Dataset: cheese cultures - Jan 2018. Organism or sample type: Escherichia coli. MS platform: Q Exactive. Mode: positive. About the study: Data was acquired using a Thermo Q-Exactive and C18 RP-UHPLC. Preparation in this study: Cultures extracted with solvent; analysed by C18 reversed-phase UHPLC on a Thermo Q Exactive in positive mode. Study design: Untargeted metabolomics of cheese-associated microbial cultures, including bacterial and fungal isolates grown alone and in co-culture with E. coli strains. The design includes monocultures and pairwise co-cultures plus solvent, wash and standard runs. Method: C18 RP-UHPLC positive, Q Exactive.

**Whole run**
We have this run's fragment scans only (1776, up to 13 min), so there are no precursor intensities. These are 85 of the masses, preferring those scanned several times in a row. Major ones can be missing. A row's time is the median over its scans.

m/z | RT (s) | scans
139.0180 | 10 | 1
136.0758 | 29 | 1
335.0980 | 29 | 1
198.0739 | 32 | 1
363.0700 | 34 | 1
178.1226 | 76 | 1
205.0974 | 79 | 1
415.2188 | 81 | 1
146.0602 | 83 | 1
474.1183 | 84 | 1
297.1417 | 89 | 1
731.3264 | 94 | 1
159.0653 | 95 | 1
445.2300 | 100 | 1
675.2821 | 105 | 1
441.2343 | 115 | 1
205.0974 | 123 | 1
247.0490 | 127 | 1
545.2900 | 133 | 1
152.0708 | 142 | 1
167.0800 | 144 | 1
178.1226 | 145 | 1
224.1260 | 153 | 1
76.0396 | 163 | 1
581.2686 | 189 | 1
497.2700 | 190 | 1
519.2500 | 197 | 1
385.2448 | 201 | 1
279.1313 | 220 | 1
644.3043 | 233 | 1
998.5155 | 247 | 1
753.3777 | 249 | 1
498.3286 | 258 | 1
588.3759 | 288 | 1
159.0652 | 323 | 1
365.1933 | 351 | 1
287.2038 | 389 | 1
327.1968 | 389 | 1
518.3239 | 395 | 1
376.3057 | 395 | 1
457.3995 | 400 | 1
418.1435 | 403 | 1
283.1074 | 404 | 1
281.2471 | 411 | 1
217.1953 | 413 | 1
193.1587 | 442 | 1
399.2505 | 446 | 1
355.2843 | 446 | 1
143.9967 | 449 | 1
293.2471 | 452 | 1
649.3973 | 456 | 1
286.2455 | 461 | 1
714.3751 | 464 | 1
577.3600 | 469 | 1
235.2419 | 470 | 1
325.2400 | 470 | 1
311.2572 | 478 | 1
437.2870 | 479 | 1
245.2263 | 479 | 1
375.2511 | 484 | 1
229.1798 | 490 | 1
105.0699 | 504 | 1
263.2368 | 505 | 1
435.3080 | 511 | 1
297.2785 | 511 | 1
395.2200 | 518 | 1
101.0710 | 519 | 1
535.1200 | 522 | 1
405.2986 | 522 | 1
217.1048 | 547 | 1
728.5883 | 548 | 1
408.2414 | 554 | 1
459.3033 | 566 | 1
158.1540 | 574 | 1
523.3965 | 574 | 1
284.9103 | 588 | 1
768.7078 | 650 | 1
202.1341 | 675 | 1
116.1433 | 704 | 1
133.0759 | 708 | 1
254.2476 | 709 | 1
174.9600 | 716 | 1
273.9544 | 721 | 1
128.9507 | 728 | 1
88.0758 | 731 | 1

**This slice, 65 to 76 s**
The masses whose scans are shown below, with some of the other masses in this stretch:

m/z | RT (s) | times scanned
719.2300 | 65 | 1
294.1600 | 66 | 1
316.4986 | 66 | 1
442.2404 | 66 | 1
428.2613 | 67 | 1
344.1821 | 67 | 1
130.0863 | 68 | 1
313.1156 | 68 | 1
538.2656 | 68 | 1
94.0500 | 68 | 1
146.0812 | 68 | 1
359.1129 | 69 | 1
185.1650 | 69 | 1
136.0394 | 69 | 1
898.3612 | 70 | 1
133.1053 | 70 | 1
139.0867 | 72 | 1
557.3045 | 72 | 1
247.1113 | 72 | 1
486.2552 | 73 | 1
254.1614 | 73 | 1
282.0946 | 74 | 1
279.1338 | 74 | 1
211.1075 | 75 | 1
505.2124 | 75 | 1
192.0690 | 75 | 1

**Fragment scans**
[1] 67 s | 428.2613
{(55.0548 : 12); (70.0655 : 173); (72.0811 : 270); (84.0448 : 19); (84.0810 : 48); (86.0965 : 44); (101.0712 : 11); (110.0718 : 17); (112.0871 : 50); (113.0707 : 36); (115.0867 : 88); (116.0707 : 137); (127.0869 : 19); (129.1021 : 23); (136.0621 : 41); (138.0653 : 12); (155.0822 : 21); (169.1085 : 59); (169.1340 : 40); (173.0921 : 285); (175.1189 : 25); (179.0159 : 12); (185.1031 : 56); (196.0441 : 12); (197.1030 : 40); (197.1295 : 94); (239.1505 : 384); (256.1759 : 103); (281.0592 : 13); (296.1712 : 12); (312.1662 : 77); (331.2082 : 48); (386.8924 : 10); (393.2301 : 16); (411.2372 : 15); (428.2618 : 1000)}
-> Ion C18H34N7O5+, likely [M+H]+ of C18H33N7O5; structure open. Estimated probability 0.99. Class: Polypeptides.
Assigned peaks:
- 428.2618 precursor
- 331.2082 C13H27N6O4+ (loss of C5H7NO)
- 312.1662 C13H22N5O4+ (loss of C5H12N2O)
- 256.1759 C11H22N5O2+ (loss of C7H12N2O3)
- 239.1505 C11H19N4O2+ (loss of C7H15N3O3)
- 197.1295 C10H17N2O2+
- 197.1030 C8H13N4O2+
- 185.1031 C7H13N4O2+
- 175.1189 C6H15N4O2+
- 173.0921 C7H13N2O3+
- 169.1340 C9H17N2O+
- 169.1085 C7H13N4O+
- 155.0822 C7H11N2O2+
- 136.0621 C5H6N5+
- 129.1021 C6H13N2O+
- 127.0869 C6H11N2O+
- 116.0707 C5H10NO2+
- 115.0867 C5H11N2O+
- 113.0707 C5H9N2O+
- 112.0871 C5H10N3+
- 110.0718 C5H8N3+
- 86.0965 C5H12N+
- 84.0810 C5H10N+
- 84.0448 C4H6NO+
- 72.0811 C4H10N+
- 70.0655 C4H8N+
Chance of each structure for C18H33N7O5 [M+H]+:
- CC(C)C(N)C(=O)NC(CCCNC(=N)N)C(=O)NCC(=O)N1CCCC1C(=O)O (in silico) (0.17)
- not listed (0.83)

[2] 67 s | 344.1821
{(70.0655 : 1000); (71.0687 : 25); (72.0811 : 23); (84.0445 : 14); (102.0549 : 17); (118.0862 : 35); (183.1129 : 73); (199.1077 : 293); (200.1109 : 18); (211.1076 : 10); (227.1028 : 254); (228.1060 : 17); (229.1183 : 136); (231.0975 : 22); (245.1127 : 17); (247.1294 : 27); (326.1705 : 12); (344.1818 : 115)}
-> [M+H]+ of C15H25N3O6; probably Pro-Glu-Val, CC(C)C(NC(=O)C(CCC(=O)O)NC(=O)C1CCCN1)C(=O)O or a near isomer. Estimated probability 0.77. Class: Carboxylic acids and derivatives.
Assigned peaks:
- 344.1818 precursor
- 229.1183 C10H17N2O4+ (loss of C5H9NO2)
- 227.1028 C10H15N2O4+ (loss of C5H11NO2)
- 199.1077 C9H15N2O3+ (loss of C6H11NO3)
- 183.1129 C9H15N2O2+ (loss of C6H11NO4)
- 70.0655 C4H8N+

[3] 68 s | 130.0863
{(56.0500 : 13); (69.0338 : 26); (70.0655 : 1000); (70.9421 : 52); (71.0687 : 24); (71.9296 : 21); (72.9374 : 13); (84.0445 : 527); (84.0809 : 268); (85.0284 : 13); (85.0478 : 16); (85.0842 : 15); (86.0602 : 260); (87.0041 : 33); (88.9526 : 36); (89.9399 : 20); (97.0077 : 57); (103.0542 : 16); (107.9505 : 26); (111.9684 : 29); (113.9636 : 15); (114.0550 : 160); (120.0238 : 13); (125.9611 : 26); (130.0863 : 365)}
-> Ion C6H12NO2+, likely [M+H]+ of C6H11NO2; structure open. Estimated probability 0.70.
Assigned peaks:
- 130.0863 precursor
- 114.0550 C5H8NO2+ (loss of CH4)
- 86.0602 C4H8NO+ (loss of C2H4O)
- 84.0809 C5H10N+ (loss of CH2O2)
- 84.0445 C4H6NO+ (loss of C2H6O)
- 70.0655 C4H8N+ (loss of C2H4O2)

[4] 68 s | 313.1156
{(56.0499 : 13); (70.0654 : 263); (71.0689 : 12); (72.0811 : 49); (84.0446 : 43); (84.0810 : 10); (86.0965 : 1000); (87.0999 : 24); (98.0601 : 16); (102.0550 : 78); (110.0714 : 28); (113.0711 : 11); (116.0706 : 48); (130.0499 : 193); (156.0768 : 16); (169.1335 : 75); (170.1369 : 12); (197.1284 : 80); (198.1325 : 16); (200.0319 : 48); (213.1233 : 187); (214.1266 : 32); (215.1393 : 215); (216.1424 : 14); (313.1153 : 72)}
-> Formula candidates: C10H22N2O7P+ 0.13. Mass differences fit H3PO4 to 215.1393. Low-mass fragments fit 169.1335 C9H17N2O+, 130.0499 C5H8NO3+, 102.0550 C4H8NO2+, 86.0965 C5H12N+, 70.0654 C4H8N+. Commonly read as 86.0965 (leucine or isoleucine immonium), 70.0654 (proline immonium), though other structures fit.

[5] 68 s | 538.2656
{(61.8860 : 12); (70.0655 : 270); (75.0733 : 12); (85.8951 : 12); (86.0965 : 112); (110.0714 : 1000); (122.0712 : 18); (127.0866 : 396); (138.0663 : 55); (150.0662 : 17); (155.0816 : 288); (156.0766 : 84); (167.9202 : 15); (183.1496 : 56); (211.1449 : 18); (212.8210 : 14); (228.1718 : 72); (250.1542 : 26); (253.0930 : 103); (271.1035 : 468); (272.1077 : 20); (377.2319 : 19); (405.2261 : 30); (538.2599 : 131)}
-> Low-mass fragments fit 156.0766 C6H10N3O2+, 155.0816 C7H11N2O2+, 138.0663 C6H8N3O+, 127.0866 C6H11N2O+, 110.0714 C5H8N3+, 86.0965 C5H12N+, 70.0655 C4H8N+. Commonly read as 110.0714 (histidine immonium), 70.0655 (proline immonium), though other structures fit.

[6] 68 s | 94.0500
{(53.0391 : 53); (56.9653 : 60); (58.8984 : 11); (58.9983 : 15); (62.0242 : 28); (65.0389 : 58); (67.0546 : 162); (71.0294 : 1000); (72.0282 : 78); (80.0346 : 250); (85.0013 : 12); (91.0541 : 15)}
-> Ion formula probably C2H8NO3+. This ion alone may not settle the call. Much of the strong signal is not assigned to this ion.

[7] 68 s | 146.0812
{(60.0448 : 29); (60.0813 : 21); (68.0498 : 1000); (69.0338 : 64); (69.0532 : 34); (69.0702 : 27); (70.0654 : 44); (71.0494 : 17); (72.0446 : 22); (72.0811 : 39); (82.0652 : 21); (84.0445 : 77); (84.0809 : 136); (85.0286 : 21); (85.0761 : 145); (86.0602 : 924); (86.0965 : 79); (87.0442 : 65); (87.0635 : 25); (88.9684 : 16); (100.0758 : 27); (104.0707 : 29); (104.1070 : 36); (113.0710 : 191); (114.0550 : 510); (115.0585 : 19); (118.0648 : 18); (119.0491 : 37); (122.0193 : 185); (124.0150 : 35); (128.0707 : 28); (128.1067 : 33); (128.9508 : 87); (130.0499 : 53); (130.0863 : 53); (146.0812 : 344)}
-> Ion C6H12NO3+, likely [M+H]+ of C6H11NO3; structure open. Estimated probability 0.84.
Assigned peaks:
- 146.0812 precursor
- 130.0499 C5H8NO3+ (loss of CH4)
- 114.0550 C5H8NO2+ (loss of CH4O)
- 87.0442 C4H7O2+ (loss of C2H5NO)
- 86.0602 C4H8NO+ (loss of C2H4O2)
- 84.0809 C5H10N+ (loss of CH2O3)
- 84.0445 C4H6NO+ (loss of C2H6O2)
- 70.0654 C4H8N+ (loss of C2H4O3)
- 69.0338 C4H5O+ (loss of C2H7NO2)
- 68.0498 C4H6N+ (loss of C2H6O3)

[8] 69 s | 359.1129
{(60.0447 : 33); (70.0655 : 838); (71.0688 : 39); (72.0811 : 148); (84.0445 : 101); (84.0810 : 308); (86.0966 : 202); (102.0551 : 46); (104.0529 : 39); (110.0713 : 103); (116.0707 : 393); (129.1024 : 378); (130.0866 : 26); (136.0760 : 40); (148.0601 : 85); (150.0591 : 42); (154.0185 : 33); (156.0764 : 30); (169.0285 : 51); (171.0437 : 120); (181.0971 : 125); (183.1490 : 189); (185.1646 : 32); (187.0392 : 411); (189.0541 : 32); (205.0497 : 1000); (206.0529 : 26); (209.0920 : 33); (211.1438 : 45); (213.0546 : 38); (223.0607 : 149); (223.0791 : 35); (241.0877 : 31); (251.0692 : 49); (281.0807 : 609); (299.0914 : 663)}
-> Formula candidates: C12H19N6O5S+ 0.17. Mass differences fit C2H4O2 to 299.0914. Low-mass fragments fit 129.1024 C6H13N2O+, 116.0707 C5H10NO2+, 110.0713 C5H8N3+, 86.0966 C5H12N+, 84.0810 C5H10N+, 84.0445 C4H6NO+, 72.0811 C4H10N+, 70.0655 C4H8N+. Commonly read as 86.0966 (leucine or isoleucine immonium), 84.0810 (lysine or pipecolate immonium), 70.0655 (proline immonium), though other structures fit.

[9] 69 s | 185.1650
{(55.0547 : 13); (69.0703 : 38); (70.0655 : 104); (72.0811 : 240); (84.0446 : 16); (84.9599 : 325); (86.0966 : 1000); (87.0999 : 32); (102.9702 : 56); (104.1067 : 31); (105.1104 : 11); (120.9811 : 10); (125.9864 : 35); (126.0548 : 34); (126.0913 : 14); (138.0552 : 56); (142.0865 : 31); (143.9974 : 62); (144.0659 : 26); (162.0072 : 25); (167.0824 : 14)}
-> Ion formula probably C10H21N2O+. This spectrum alone may not be enough to confirm it. Estimated probability 0.84.
Assigned peaks:
- 86.0966 C5H12N+ (loss of C5H9NO)
- 72.0811 C4H10N+ (loss of C6H11NO)
- 70.0655 C4H8N+ (loss of C6H13NO)

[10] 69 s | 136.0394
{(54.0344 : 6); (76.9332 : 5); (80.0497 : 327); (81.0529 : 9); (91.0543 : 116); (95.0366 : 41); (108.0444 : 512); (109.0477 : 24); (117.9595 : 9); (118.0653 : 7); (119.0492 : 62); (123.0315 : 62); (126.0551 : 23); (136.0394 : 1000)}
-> [M+H-H2O]+ of C7H7NO3; probably 5-Aminosalicylic acid, Nc1ccc(O)c(C(=O)O)c1 or a near isomer. Estimated probability 0.86. Class: Benzene and substituted derivatives.
Assigned peaks:
- 136.0394 precursor
- 123.0315 C6H5NO2+•
- 108.0444 C6H6NO+ (loss of CO)
- 80.0497 C5H6N+ (loss of C2O2)
Chance of each structure for C7H7NO3 [M+H-H2O]+:
- 5-Aminosalicylic acid, Nc1ccc(O)c(C(=O)O)c1 (0.45)
- not listed (0.55)

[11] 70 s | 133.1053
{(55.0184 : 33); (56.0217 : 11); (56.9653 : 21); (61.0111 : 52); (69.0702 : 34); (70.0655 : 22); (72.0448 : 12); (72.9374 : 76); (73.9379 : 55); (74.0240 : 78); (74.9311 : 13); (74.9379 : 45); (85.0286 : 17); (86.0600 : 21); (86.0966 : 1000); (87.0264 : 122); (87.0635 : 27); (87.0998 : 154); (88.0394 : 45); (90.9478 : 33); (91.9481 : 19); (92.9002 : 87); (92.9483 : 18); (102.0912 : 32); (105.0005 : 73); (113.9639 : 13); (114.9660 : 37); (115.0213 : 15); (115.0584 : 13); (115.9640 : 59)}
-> Ion C6H14NO2+, likely [M+H]+ of C6H13NO2; structure open. Estimated probability 0.92. Class: Carboxylic acids and derivatives. The selected precursor is its M+1 isotope peak.

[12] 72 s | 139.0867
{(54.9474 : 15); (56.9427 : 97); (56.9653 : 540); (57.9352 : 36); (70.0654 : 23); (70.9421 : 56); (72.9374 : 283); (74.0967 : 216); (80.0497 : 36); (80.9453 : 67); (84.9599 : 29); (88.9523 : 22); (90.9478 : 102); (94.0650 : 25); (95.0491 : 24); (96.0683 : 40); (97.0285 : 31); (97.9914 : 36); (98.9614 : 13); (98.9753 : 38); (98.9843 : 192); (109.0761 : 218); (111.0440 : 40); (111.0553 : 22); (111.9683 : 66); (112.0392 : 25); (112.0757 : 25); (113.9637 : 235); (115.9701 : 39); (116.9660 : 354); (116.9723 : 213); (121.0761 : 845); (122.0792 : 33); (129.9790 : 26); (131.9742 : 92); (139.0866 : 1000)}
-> Ion C7H11N2O+, likely [M+H]+ of C7H10N2O; structure open.

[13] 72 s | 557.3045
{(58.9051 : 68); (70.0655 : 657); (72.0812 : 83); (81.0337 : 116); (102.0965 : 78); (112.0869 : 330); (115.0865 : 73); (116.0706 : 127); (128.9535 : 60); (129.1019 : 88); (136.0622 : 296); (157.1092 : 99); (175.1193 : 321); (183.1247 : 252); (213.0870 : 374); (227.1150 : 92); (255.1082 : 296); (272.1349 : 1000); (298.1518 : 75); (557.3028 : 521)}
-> Low-mass fragments fit 116.0706 C5H10NO2+, 115.0865 C5H11N2O+, 112.0869 C5H10N3+, 81.0337 C5H5O+, 72.0812 C4H10N+, 70.0655 C4H8N+. Commonly read as 70.0655 (proline immonium), though other structures fit.

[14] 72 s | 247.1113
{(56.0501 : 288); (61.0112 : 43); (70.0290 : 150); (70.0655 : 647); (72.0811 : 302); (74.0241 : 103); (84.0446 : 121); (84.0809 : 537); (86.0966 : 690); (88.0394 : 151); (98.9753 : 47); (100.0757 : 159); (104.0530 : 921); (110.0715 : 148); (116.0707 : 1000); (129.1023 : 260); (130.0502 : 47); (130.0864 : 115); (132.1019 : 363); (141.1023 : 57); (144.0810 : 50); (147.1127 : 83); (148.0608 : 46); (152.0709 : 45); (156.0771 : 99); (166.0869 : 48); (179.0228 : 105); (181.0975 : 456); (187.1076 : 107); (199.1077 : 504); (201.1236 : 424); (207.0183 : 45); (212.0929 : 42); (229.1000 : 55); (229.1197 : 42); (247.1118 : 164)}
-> [M+H]+ of C10H18N2O3S; a weak lead is Methionylproline, CSCCC(N)C(=O)N1CCCC1C(=O)O or something close to it. Estimated probability 0.68. Class: Carboxylic acids and derivatives.
Assigned peaks:
- 247.1118 precursor
- 229.1000 C10H17N2O2S+ (loss of H2O)
- 201.1236 C9H17N2O3+ (loss of CH2S)
- 199.1077 C9H15N2O3+ (loss of CH4S)
- 187.1076 C8H15N2O3+ (loss of C2H4S)
- 181.0975 C9H13N2O2+
- 166.0869 C9H12NO2+
- 152.0709 C8H10NO2+
- 147.1127 C6H15N2O2+ (loss of C4H4OS)
- 144.0810 C10H10N+
- 141.1023 C7H13N2O+ (loss of C3H6O2S)
- 132.1019 C6H14NO2+ (loss of C4H5NOS)
- 130.0864 C6H12NO2+ (loss of C4H7NOS)
- 130.0502 C5H8NO3+ (loss of C5H11NS)
- 129.1023 C6H13N2O+ (loss of C4H6O2S)
- 116.0707 C5H10NO2+ (loss of C5H9NOS)
- 104.0530 C4H10NS+ (loss of C6H9NO3)
- 100.0757 C5H10NO+ (loss of C5H9NO2S)
- 88.0394 C3H6NO2+ (loss of C7H13NOS)
- 86.0966 C5H12N+ (loss of C5H7NO3S)
- 84.0809 C5H10N+ (loss of C5H9NO3S)
- 84.0446 C4H6NO+ (loss of C6H13NO2S)
- 74.0241 C2H4NO2+ (loss of C8H15NOS)
- 72.0811 C4H10N+ (loss of C6H9NO3S)
- 70.0655 C4H8N+ (loss of C6H11NO3S)
- 70.0290 C3H4NO+ (loss of C7H15NO2S)
- 61.0112 C2H5S+ (loss of C8H14N2O3)
- 56.0501 C3H6N+ (loss of C7H13NO3S)

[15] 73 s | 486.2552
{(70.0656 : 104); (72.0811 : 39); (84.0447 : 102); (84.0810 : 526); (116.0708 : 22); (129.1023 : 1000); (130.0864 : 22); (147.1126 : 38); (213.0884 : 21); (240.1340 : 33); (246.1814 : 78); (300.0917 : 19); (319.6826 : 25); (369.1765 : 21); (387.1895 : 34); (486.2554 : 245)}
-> Composition C21H36N5O8+; not identified further. Estimated probability 0.91.
Assigned peaks:
- 486.2554 precursor
- 246.1814 C11H24N3O3+
- 129.1023 C6H13N2O+
- 84.0810 C5H10N+
- 84.0447 C4H6NO+
- 70.0656 C4H8N+

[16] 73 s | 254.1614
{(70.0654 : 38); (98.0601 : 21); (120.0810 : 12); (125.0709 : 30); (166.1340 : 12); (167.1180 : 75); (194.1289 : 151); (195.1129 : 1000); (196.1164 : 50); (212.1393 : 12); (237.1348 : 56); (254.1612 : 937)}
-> [M+H]+ of C11H19N5O2; a weak lead is Verpacamide A, NC(N)=NCCCC1NC(=O)C2CCCN2C1=O or something close to it. Estimated probability 0.60. Class: Carboxylic acids and derivatives.
Assigned peaks:
- 254.1612 precursor
- 237.1348 C11H17N4O2+ (loss of NH3)
- 195.1129 C10H15N2O2+ (loss of CH5N3)
- 194.1289 C10H16N3O+ (loss of CH4N2O)
- 167.1180 C9H15N2O+ (loss of C2H5N3O)

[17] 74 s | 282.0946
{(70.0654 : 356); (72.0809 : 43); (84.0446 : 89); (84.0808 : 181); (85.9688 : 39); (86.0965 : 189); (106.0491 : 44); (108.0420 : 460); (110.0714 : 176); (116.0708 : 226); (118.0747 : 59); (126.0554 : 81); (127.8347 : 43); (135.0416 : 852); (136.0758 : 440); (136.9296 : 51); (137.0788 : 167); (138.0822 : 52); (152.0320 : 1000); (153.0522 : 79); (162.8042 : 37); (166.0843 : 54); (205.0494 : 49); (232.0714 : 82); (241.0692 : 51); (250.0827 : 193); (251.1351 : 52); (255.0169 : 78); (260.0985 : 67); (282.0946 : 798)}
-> Ion formula probably C11H17NNaO6+. Estimated probability 0.66.
Assigned peaks:
- 282.0946 precursor
- 241.0692 C9H14NaO6+ (loss of C2H3N)
- 205.0494 C11H9O4+
- 166.0843 C7H13NNaO2+ (loss of C4H4O4)
- 153.0522 C6H10NaO3+ (loss of C5H7NO3)
- 152.0320 C5H7NNaO3+ (loss of C6H10O3)
- 136.0758 C8H10NO+ (loss of C3H7NaO5)
- 135.0416 C6H8NaO2+ (loss of C5H9NO4)
- 126.0554 C6H8NO2+ (loss of C5H9NaO4)
- 116.0708 C5H10NO2+ (loss of C6H7NaO4)
- 108.0420 C4H7NNaO+ (loss of C7H10O5)
- 106.0491 C3H8NO3+ (loss of C8H9NaO3)
- 86.0965 C5H12N+ (loss of C6H5NaO6)
- 84.0808 C5H10N+ (loss of C6H7NaO6)
- 84.0446 C4H6NO+ (loss of C7H11NaO5)
- 72.0809 C4H10N+
- 70.0654 C4H8N+

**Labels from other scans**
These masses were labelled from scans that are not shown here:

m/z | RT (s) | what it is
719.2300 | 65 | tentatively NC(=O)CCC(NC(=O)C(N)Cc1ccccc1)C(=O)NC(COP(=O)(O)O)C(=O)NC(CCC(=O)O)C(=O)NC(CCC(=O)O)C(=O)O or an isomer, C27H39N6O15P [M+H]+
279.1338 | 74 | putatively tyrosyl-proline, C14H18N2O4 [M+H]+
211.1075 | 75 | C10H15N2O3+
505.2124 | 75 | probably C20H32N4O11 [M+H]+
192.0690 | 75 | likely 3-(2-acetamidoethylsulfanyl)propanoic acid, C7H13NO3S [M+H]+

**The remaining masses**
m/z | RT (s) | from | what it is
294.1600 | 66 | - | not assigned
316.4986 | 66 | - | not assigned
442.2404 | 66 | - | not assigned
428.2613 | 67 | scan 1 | probably C18H33N7O5 [M+H]+
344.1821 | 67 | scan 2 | likely Pro-Glu-Val or an isomer, C15H25N3O6 [M+H]+
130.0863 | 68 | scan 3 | probably C6H11NO2 [M+H]+
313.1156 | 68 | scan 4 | not assigned
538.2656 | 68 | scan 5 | not assigned
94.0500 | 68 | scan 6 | tentatively C2H8NO3+ (the spectrum may be mixed)
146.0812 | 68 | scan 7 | probably C6H11NO3 [M+H]+
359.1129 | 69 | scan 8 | not assigned
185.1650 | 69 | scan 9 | tentatively C10H21N2O+
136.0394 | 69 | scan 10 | likely 5-Aminosalicylic acid or an isomer, C7H7NO3 [M+H-H2O]+
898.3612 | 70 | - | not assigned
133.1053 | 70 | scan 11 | perhaps an isotope peak of C6H14NO2+
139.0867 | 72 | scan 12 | probably C7H10N2O [M+H]+
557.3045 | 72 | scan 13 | not assigned
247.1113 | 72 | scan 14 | tentatively Methionylproline or an isomer, C10H18N2O3S [M+H]+
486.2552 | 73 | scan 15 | C21H36N5O8+
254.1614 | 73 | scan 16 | tentatively Verpacamide A or an isomer, C11H19N5O2 [M+H]+
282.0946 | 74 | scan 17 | tentatively C11H17NNaO6+